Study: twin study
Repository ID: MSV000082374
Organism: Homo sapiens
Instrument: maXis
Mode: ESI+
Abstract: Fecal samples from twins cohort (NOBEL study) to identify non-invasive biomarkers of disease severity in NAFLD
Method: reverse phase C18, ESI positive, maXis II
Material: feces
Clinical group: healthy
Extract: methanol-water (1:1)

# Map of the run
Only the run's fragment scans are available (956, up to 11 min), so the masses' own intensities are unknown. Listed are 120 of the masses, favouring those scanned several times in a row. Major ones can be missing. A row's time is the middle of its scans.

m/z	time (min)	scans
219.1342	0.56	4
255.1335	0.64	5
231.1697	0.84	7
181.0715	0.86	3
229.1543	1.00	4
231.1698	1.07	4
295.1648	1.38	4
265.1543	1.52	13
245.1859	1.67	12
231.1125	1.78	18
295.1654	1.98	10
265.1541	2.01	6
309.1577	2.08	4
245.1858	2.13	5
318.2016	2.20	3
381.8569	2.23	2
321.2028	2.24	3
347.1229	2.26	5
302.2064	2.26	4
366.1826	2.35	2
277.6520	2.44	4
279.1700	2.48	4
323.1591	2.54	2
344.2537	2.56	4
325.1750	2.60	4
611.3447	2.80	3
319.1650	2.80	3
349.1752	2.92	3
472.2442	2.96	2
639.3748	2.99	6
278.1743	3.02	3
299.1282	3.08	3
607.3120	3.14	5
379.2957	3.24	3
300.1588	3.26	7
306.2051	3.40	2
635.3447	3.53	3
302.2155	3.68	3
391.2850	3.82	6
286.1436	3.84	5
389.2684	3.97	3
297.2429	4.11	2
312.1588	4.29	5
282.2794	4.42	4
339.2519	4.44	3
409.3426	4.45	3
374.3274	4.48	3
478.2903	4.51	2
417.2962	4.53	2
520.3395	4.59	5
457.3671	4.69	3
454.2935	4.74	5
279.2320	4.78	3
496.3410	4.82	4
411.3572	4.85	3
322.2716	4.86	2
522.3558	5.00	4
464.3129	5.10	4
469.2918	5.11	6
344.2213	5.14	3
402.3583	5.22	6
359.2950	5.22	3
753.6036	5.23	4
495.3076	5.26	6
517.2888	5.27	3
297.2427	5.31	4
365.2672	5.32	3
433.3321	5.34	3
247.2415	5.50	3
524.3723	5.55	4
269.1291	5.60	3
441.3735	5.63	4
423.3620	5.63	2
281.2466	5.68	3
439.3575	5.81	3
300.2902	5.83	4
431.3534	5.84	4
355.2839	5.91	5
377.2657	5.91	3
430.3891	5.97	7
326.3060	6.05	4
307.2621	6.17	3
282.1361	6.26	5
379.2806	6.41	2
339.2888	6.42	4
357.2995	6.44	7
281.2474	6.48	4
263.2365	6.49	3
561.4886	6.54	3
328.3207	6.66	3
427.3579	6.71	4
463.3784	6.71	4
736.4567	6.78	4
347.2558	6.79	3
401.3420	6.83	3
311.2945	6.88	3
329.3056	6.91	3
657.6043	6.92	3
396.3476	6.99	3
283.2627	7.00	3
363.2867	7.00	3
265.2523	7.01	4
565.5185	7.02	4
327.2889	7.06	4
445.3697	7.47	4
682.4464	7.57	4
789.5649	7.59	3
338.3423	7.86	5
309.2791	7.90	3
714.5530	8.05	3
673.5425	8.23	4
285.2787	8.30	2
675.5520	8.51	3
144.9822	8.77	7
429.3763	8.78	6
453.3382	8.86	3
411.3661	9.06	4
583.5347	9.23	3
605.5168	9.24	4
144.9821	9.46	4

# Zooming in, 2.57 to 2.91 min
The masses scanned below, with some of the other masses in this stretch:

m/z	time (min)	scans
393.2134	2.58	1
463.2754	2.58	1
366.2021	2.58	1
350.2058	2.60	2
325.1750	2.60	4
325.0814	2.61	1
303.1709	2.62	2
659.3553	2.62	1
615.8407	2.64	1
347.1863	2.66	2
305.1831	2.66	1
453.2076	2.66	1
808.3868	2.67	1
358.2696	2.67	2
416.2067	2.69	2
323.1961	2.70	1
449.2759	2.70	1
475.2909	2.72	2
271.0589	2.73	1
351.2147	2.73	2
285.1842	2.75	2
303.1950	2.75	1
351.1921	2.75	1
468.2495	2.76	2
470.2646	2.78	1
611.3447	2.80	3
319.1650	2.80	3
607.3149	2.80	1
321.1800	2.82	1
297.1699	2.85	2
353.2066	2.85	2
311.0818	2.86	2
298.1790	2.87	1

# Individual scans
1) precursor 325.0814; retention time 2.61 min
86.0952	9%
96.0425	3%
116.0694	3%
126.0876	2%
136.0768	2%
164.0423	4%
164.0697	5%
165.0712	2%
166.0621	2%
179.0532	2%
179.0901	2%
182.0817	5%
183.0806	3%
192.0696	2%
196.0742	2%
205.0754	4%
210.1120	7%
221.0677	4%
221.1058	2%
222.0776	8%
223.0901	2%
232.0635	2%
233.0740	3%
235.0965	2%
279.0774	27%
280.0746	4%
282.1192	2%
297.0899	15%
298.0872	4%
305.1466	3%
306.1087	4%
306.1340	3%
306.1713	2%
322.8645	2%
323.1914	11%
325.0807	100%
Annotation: Composition C17H13N2O5+; not identified further. This scan alone may not settle the call.

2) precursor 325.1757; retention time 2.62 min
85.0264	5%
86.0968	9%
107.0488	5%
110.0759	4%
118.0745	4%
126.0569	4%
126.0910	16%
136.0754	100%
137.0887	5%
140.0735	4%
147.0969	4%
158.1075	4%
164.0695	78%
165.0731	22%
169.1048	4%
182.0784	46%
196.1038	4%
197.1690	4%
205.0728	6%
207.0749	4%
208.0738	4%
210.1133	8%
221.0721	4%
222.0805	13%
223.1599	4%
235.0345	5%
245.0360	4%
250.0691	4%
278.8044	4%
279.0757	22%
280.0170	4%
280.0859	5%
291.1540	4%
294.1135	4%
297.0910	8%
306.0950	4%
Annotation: Tentative composition C16H25N2O5+. This scan alone may not settle the call.
Assigned peaks: 208.0738: C14H10NO+; 207.0749: C10H11N2O3+; 164.0695: C9H10NO2+; 136.0754: C8H10NO+; 126.0910: C7H12NO+; 107.0488: C7H7O+; 86.0968: C5H12N+

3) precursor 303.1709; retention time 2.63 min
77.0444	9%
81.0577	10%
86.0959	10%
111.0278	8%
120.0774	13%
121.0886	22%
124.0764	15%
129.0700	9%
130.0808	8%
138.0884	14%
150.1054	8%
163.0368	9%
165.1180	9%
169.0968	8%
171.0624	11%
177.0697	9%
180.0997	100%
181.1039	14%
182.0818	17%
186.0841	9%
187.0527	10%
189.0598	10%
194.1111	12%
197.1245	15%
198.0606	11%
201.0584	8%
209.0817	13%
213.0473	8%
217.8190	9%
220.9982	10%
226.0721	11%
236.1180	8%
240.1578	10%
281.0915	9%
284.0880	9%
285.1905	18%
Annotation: Tentative composition C17H23N2O3+. This scan alone may not settle the call. Some main peaks are unassigned, so the spectrum may be mixed.

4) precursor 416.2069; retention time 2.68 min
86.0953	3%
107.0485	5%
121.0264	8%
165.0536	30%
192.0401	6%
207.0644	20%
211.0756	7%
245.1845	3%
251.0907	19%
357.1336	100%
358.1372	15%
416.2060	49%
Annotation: Tentative composition C23H30NO6+.
Assigned peaks: 416.2060: precursor; 357.1336: C20H21O6+ (C3H9N lost); 251.0907: C13H15O5+; 211.0756: C14H11O2+; 207.0644: C11H11O4+; 165.0536: C9H9O3+; 107.0485: C7H7O+

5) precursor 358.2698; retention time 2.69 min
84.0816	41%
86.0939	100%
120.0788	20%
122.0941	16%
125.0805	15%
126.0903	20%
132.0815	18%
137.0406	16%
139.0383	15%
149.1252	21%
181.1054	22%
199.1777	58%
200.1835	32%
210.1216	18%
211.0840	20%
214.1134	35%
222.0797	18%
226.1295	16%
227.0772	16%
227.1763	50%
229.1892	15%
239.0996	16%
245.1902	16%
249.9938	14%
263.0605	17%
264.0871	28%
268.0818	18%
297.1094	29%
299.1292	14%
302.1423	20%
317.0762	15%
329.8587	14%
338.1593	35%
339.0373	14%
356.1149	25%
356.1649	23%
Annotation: Tentative composition C18H36N3O4+. This scan alone may not settle the call. Some main peaks are unassigned, so the spectrum may be mixed.

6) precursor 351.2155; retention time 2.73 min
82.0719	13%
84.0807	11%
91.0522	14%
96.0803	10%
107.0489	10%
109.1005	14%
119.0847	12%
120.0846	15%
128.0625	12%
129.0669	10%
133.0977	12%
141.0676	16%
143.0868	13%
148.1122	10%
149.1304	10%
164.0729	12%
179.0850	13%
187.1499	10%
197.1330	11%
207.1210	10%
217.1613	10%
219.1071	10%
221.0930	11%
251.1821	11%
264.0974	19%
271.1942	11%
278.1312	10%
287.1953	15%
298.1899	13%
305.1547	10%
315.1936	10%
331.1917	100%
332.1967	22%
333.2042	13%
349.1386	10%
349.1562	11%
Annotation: Losses from the precursor: H2O to 333.2042. By mass alone: 148.1122 C10H14N+, 119.0847 C9H11+, 109.1005 C8H13+, 107.0489 C7H7O+, 96.0803 C6H10N+, 84.0807 C5H10N+. Formula: undetermined. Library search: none.

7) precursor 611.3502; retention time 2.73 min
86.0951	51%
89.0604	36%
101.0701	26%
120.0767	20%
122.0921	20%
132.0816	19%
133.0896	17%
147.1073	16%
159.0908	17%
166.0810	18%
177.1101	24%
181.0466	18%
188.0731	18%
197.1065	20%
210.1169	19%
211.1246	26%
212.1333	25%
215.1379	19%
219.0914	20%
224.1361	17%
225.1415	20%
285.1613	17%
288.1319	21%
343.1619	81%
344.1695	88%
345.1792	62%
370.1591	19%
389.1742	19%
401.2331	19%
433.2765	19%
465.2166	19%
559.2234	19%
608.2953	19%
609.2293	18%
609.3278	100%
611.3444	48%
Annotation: By mass alone: 159.0908 C10H11N2+, 101.0701 C4H9N2O+. Formula: undetermined. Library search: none.

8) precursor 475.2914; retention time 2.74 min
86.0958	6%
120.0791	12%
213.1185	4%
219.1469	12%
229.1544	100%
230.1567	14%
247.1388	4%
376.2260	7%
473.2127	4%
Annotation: Ion C25H39N4O5+, likely [M+H]+ of C25H38N4O5; structure open.
Assigned peaks: 247.1388: C9H19N4O4+; 229.1544: C11H21N2O3+; 86.0958: C5H12N+
Possible structures for C25H38N4O5 [M+H]+ (probability): CCC(C)C(NC(=O)C1CCCN1C(=O)C(Cc1ccccc1)NC(=O)C(N)C(C)C)C(=O)O (in silico) 12%; CC(C)CC(NC(=O)C1CCCN1C(=O)C(Cc1ccccc1)NC(=O)C(N)C(C)C)C(=O)O (in silico) 5%; none of these 83%

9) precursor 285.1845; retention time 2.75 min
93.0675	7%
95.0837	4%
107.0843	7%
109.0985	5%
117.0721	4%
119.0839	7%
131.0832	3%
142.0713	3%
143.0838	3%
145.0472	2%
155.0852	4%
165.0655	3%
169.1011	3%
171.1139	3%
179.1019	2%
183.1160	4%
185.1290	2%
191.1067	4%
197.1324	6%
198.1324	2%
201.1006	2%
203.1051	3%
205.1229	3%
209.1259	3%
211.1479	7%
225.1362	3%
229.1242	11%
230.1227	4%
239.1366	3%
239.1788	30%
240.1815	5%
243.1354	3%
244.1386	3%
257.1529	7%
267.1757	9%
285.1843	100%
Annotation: Composition C19H25O2+; not identified further.
Assigned peaks: 285.1843: precursor; 257.1529: C17H21O2+ (C2H4 lost); 239.1788: C18H23+ (CH2O2 lost); 211.1479: C16H19+ (C3H6O2 lost); 203.1051: C13H15O2+ (C6H10 lost); 197.1324: C15H17+ (C4H8O2 lost); 191.1067: C12H15O2+ (C7H10 lost); 183.1160: C14H15+; 169.1011: C13H13+; 155.0852: C12H11+; 107.0843: C8H11+

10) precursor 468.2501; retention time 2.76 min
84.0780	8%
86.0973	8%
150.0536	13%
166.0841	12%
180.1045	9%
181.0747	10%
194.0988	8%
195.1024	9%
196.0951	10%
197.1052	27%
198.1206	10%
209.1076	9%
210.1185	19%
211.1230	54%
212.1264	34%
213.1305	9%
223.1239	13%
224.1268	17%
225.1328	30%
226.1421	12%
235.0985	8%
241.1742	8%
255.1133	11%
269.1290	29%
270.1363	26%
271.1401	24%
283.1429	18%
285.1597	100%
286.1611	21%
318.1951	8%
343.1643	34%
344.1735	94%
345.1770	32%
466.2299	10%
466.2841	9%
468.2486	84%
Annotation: Formula: undetermined. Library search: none.

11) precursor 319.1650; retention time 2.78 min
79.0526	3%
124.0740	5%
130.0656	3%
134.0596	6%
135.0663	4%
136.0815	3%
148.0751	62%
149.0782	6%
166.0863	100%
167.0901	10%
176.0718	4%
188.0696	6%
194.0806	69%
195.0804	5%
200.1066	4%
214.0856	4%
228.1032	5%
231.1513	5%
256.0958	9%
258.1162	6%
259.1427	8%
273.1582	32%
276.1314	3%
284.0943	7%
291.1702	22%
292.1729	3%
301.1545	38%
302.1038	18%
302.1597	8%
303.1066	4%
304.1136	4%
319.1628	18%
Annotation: Ion C17H23N2O4+, likely [M+H]+ of C17H22N2O4; structure open.
Assigned peaks: 319.1628: precursor; 301.1545: C17H21N2O3+ (H2O lost); 291.1702: C16H23N2O3+ (CO lost); 273.1582: C16H21N2O2+ (CH2O2 lost); 259.1427: C15H19N2O2+ (C2H4O2 lost); 256.0958: C15H14NO3+; 195.0804: C14H11O+; 194.0806: C10H12NO3+; 188.0696: C11H10NO2+; 166.0863: C9H12NO2+; 148.0751: C9H10NO+; 134.0596: C8H8NO+

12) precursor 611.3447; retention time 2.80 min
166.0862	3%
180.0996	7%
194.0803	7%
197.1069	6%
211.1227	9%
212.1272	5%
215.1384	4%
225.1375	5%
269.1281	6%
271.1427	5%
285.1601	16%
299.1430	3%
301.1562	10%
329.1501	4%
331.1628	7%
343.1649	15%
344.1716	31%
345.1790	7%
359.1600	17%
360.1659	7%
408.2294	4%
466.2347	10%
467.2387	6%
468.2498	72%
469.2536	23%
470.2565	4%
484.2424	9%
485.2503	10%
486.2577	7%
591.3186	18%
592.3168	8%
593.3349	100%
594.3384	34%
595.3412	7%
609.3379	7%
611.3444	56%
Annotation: Ion C33H47N4O7+, likely [M+H]+ of C33H46N4O7; structure open.
Assigned peaks: 486.2577: C26H36N3O6+; 485.2503: C28H37O7+; 484.2424: C26H34N3O6+; 467.2387: C28H35O6+; 466.2347: C31H32NO3+; 359.1600: C19H23N2O5+; 345.1790: C19H25N2O4+; 344.1716: C19H24N2O4+•; 343.1649: C19H23N2O4+; 331.1628: C18H23N2O4+; 285.1601: C17H21N2O2+; 271.1427: C16H19N2O2+; 269.1281: C16H17N2O2+; 225.1375: C15H17N2+; 211.1227: C14H15N2+; 197.1069: C13H13N2+; 194.0803: C10H12NO3+

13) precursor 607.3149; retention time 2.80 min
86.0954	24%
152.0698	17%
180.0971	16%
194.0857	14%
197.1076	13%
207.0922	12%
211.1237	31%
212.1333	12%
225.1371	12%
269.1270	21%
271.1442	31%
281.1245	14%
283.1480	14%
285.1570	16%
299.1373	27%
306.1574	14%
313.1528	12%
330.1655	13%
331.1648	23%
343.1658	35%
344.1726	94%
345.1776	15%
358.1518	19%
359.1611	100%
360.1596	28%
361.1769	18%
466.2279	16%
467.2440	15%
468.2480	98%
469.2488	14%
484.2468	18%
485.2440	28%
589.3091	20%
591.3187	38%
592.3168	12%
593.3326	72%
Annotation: Tentative composition C33H43N4O7+. This scan alone may not settle the call.
Assigned peaks: 485.2440: C30H33N2O4+; 484.2468: C31H34NO4+; 468.2480: C26H34N3O5+; 467.2440: C31H33NO3+•; 360.1596: C23H22NO3+; 358.1518: C22H20N3O2+; 344.1726: C22H22N3O+; 331.1648: C18H23N2O4+; 330.1655: C14H24N3O6+; 313.1528: C18H21N2O3+; 306.1574: C19H20N3O+; 299.1373: C17H19N2O3+; 285.1570: C17H21N2O2+; 271.1442: C16H19N2O2+; 269.1270: C16H17N2O2+; 225.1371: C15H17N2+; 197.1076: C13H13N2+; 180.0971: C5H14N3O4+; 152.0698: C8H10NO2+; 86.0954: C5H12N+

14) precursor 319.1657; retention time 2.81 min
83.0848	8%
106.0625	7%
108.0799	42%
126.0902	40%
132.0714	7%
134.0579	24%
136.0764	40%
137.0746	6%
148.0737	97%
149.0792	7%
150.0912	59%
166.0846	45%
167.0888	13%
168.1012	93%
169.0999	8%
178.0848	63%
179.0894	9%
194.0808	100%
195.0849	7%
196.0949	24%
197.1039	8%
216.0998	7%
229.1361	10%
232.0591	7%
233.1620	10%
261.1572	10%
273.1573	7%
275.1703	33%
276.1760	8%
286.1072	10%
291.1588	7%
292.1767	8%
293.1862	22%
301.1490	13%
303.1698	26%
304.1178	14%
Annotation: Ion C17H23N2O4+, likely [M+H]+ of C17H22N2O4; structure open.
Assigned peaks: 273.1573: C16H21N2O2+ (CH2O2 lost); 261.1572: C15H21N2O2+ (C2H2O2 lost); 232.0591: C12H10NO4+ (C5H13N lost); 216.0998: C13H14NO2+; 196.0949: C10H14NO3+; 194.0808: C10H12NO3+; 178.0848: C10H12NO2+; 169.0999: C13H13+; 168.1012: C9H14NO2+; 166.0846: C9H12NO2+; 150.0912: C9H12NO+; 126.0902: C7H12NO+; 108.0799: C7H10N+; 83.0848: C6H11+

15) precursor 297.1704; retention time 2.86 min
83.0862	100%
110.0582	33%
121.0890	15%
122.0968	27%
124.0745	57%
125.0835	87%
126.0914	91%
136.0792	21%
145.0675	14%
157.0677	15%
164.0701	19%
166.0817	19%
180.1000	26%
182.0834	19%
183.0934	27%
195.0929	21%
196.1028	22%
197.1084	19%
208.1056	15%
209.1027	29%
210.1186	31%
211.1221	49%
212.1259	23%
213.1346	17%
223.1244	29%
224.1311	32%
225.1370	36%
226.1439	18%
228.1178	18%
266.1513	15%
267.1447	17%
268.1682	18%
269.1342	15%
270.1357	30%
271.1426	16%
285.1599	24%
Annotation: Ion C17H21N4O+, likely [M+H]+ of C17H20N4O; structure open. This scan alone may not settle the call.
Assigned peaks: 268.1682: C16H20N4+•; 266.1513: C16H18N4+•; 225.1370: C15H17N2+ (C2H4N2O lost); 224.1311: C15H16N2+•; 211.1221: C14H15N2+ (C3H6N2O lost); 182.0834: C12H10N2+•; 180.1000: C8H12N4O+•; 126.0914: C7H12NO+; 124.0745: C7H10NO+; 122.0968: C8H12N+; 121.0890: C8H11N+•; 110.0582: C4H6N4+•; 83.0862: C6H11+
Possible structures for C17H20N4O [M+H]+ (probability): Vapitadine, NC(=O)c1cnc2n1CCc1ccccc1C21CCNCC1 33%; none of these 67%

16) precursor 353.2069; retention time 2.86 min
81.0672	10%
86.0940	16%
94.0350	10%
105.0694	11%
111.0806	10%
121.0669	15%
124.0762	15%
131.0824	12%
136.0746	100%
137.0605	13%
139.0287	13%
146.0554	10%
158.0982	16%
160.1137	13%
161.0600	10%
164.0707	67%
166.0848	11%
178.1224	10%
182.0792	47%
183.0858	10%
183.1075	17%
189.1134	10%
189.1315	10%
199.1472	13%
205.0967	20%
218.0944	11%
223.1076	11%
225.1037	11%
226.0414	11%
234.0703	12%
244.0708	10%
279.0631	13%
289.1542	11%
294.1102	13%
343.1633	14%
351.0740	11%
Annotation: Ion C18H29N2O5+, likely [M+H]+ of C18H28N2O5; structure open.

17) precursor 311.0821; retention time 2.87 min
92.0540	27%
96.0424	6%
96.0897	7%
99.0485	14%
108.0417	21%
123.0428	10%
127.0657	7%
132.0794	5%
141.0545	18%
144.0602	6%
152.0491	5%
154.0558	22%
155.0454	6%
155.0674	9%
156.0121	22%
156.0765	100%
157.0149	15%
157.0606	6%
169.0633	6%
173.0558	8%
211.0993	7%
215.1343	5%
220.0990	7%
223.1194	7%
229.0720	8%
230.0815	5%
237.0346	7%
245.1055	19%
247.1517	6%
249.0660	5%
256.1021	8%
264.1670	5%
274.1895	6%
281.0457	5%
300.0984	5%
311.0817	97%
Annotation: Tentatively Sulfadimethoxine, COc1cc(NS(=O)(=O)c2ccc(N)cc2)nc(OC)n1 (C12H14N4O4S, [M+H]+).
Assigned peaks: 311.0817: precursor; 229.0720: C11H9N4O2+; 211.0993: C9H15N4S+ (C3O4 lost); 173.0558: C6H9N2O4+; 157.0606: C6H9N2O3+; 156.0765: C6H10N3O2+; 155.0454: C6H7N2O3+; 154.0558: C7H10N2S+•; 141.0545: C7H9O3+; 132.0794: C9H10N+; 123.0428: C7H7O2+
Possible structures for C12H14N4O4S [M+H]+ (probability): Sulfadimethoxine, COc1cc(NS(=O)(=O)c2ccc(N)cc2)nc(OC)n1 56%; Sulfadoxine, COc1ncnc(NS(=O)(=O)c2ccc(N)cc2)c1OC 7%; sulphamoprine, COc1cc(OC)nc(NS(=O)(=O)c2ccc(N)cc2)n1 5%; none of these 32%

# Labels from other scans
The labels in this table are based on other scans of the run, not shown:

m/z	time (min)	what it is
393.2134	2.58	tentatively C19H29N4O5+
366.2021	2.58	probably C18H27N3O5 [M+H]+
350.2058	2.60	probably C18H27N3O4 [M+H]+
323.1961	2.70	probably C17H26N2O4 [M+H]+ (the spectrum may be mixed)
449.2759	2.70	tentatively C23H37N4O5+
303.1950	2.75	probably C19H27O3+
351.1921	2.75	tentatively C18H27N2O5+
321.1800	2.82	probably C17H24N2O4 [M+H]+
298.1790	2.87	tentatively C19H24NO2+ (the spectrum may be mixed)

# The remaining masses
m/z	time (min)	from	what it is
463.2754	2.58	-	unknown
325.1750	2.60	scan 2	tentatively C16H25N2O5+
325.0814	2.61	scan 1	probably C17H13N2O5+
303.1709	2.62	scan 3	tentatively C17H23N2O3+ (the spectrum may be mixed)
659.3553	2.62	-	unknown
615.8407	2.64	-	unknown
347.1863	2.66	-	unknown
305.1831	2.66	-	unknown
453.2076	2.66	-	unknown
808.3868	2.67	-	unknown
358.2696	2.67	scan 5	tentatively C18H36N3O4+ (the spectrum may be mixed)
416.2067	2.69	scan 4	tentatively C23H30NO6+
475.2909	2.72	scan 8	probably C25H38N4O5 [M+H]+
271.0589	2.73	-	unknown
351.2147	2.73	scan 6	unknown
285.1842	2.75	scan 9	C19H25O2+
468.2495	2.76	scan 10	unknown
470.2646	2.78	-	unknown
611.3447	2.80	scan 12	probably C33H46N4O7 [M+H]+
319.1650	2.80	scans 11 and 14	probably C17H22N2O4 [M+H]+
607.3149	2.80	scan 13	tentatively C33H43N4O7+
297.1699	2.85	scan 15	probably C17H20N4O [M+H]+
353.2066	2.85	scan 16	probably C18H28N2O5 [M+H]+
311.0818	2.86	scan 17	tentatively Sulfadimethoxine, C12H14N4O4S [M+H]+, often an added standard